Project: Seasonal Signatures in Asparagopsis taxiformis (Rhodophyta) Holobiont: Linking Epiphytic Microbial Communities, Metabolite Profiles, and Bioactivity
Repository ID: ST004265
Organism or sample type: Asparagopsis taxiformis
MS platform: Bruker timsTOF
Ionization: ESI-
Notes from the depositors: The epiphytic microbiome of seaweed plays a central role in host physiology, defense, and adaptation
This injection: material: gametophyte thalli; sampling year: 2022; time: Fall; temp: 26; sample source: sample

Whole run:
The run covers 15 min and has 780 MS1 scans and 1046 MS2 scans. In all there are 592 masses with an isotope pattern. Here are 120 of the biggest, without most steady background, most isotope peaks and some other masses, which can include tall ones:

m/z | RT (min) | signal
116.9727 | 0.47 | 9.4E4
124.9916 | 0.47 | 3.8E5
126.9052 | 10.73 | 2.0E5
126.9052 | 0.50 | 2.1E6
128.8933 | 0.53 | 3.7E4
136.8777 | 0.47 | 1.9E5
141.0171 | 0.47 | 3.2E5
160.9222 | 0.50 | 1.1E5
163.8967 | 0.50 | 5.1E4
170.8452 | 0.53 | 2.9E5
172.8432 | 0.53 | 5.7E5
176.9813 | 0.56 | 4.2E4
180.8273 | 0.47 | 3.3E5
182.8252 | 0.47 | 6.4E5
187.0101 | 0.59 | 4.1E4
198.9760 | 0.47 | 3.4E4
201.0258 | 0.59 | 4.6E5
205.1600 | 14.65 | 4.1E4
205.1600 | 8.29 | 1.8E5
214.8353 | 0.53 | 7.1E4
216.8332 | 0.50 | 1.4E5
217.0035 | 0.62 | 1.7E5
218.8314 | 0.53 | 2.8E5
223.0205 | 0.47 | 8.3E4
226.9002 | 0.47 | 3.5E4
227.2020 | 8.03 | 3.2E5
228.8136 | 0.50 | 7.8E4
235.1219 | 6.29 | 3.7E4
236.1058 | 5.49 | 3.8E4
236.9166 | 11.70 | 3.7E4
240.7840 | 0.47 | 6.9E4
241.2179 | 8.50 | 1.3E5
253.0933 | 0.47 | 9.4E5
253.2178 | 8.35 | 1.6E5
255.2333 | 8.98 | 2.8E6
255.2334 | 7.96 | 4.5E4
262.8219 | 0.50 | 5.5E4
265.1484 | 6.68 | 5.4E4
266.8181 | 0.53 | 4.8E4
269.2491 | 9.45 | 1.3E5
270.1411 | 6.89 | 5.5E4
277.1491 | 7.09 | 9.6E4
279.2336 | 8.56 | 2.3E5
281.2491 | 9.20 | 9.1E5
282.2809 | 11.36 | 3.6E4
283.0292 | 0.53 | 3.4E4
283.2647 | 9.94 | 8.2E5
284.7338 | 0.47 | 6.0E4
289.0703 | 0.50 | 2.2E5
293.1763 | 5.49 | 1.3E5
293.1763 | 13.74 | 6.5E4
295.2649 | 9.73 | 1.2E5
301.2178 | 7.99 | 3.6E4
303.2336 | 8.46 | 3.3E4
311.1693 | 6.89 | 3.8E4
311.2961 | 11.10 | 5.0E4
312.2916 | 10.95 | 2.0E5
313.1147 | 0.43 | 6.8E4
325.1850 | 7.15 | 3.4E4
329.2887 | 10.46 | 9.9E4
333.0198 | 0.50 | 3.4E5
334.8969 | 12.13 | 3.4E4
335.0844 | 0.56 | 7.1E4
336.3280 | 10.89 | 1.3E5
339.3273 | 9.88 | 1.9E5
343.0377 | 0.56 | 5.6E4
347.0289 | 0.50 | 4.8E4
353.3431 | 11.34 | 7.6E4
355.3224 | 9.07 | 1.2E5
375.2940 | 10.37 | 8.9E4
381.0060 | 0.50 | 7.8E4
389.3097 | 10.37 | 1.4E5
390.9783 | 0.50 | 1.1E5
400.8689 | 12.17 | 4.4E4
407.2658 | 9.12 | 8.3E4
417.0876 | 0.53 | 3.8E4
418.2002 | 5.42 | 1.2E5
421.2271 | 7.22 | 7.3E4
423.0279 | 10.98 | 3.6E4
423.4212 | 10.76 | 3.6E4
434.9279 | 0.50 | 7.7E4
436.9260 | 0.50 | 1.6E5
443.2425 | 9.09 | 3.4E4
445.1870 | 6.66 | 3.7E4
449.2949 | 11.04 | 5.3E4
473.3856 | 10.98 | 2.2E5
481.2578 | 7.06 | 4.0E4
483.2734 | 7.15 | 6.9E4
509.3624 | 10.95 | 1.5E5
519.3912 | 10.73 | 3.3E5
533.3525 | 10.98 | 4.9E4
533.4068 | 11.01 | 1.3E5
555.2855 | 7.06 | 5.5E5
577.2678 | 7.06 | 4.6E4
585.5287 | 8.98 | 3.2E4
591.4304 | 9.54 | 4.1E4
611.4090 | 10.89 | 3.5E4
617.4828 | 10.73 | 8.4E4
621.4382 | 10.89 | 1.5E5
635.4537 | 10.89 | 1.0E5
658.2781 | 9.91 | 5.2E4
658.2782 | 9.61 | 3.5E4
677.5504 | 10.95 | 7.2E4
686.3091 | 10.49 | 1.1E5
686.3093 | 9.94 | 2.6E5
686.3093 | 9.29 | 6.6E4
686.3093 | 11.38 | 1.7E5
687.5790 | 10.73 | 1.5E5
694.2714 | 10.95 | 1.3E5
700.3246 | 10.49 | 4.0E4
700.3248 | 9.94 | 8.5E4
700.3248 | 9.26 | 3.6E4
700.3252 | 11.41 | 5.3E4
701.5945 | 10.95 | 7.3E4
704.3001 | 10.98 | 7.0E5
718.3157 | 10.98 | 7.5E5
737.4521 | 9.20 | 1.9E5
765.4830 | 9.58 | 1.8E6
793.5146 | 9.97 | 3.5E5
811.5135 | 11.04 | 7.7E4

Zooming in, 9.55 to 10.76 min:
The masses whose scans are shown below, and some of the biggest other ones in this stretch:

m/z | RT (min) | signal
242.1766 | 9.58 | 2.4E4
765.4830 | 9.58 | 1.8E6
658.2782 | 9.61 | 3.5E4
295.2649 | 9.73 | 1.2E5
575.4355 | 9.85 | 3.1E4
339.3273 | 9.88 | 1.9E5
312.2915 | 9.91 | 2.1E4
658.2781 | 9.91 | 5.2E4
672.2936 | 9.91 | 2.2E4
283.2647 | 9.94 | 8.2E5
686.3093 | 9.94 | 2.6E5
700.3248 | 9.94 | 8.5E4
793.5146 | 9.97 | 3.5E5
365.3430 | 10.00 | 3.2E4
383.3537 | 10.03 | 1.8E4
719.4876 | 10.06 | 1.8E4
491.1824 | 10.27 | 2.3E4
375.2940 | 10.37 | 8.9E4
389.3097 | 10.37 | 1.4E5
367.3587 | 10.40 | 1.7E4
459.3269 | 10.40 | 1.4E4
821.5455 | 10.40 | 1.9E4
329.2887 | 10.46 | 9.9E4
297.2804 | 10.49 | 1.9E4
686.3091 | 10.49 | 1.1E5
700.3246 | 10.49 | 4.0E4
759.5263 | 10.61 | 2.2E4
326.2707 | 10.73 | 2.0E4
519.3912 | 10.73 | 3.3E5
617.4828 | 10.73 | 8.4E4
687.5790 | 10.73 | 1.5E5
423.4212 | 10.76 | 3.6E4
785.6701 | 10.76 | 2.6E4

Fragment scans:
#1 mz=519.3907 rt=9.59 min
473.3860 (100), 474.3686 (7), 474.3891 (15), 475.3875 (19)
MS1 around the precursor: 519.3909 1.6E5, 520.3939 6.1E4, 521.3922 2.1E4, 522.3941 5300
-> Ion formula C28H55O8-; adduct and structure open. A better scan would help confirm this. Estimated probability 0.91.
Peak assignments:
  473.3860 C27H53O6-

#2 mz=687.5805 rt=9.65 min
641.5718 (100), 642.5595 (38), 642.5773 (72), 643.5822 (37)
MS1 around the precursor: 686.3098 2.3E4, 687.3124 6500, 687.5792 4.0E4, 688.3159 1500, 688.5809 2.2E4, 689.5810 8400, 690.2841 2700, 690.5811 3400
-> Likely inorganic or metal-containing ion. Estimated probability 0.80.

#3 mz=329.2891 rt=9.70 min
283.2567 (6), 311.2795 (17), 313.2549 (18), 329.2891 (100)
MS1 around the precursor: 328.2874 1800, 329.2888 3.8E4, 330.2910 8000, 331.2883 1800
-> Tentative composition C20H41OS-. A better scan would help confirm this.

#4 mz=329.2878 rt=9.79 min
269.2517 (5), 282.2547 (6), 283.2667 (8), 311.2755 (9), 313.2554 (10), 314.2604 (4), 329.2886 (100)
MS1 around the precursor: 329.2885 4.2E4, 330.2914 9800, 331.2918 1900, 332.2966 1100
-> Tentative composition C20H41OS-. A better scan would help confirm this.

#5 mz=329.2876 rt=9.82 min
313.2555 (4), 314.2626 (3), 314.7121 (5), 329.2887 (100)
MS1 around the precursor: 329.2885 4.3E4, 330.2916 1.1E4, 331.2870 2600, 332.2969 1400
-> Tentative composition C20H41OS-. A better scan would help confirm this.

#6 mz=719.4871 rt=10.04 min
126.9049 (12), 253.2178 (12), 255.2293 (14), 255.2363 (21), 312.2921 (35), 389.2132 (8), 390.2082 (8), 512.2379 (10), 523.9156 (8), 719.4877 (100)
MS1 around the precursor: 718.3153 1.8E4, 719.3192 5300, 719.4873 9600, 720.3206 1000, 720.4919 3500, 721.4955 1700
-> Ion formula C38H72O10P-; adduct and structure open. A better scan would help confirm this.

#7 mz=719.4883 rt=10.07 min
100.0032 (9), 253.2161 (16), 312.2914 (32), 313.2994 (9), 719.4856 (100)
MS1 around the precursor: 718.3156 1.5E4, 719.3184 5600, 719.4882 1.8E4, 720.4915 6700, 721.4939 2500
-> Ion formula C38H72O10P-; adduct and structure open. A better scan would help confirm this.

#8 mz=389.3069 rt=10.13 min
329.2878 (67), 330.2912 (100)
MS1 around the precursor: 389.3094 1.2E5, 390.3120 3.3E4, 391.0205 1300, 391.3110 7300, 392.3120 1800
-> Tentative composition C25H41O3-. A better scan would help confirm this.

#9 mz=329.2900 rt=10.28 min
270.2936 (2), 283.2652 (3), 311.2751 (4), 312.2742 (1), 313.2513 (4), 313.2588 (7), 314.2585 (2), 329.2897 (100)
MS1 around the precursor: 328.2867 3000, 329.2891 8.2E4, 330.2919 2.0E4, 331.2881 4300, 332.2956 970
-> Tentative composition C20H41OS-. A better scan would help confirm this.

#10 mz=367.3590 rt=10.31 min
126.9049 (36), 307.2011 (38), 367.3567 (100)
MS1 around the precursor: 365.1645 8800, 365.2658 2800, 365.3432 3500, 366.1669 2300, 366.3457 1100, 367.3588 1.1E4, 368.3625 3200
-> Tentative composition C24H47O2-. A better scan would help confirm this.

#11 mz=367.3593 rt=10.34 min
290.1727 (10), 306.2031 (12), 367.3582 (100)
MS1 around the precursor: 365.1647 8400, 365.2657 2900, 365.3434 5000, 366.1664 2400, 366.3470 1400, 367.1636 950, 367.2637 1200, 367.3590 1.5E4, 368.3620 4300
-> Tentative composition C24H47O2-. A better scan would help confirm this.

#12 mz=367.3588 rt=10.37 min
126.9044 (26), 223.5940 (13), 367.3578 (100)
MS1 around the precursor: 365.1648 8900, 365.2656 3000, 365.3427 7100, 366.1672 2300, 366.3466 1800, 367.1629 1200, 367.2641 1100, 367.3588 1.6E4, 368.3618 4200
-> Tentative composition C24H47O2-. A better scan would help confirm this.

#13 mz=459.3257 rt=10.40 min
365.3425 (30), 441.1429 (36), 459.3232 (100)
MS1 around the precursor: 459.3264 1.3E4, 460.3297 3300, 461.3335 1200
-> Tentative composition C26H48ClO4-. This ion alone may not settle the call.

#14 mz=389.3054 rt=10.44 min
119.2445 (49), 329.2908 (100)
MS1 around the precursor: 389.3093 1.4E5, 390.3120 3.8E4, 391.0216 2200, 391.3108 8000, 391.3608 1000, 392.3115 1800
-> Ion formula C25H41O3-; adduct and structure open. A better scan would help confirm this. Much of the strong signal is not assigned to this ion.

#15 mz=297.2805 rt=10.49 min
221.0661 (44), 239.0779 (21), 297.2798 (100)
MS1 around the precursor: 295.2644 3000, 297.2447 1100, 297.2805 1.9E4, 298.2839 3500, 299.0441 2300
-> C19H37O2-; most likely C19H38O2 as [M-H]-. No structure assigned.

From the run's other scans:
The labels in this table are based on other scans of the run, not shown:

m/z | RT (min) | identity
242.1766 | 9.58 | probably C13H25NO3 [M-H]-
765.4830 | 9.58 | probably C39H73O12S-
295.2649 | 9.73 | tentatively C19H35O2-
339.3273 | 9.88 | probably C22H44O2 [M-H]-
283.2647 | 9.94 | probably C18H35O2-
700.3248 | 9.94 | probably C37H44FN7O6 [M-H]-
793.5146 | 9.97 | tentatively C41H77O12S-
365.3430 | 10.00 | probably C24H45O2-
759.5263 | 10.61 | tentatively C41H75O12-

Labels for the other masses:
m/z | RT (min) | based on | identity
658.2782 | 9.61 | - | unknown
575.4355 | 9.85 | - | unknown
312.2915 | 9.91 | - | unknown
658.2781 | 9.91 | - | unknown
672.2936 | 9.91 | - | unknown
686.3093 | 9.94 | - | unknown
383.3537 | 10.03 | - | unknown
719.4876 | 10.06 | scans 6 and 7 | probably C38H72O10P-
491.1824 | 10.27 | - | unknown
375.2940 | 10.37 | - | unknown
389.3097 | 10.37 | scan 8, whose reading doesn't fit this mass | unknown
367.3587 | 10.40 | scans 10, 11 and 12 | tentatively C24H47O2-
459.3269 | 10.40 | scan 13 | tentatively C26H48ClO4-
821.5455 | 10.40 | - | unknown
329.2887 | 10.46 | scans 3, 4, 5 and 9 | tentatively C20H41OS-
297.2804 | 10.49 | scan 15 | probably C19H38O2 [M-H]-
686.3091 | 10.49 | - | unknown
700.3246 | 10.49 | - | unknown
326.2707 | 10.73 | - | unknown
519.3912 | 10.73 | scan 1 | probably C28H55O8-
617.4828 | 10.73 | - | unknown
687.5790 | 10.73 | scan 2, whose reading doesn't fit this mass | unknown
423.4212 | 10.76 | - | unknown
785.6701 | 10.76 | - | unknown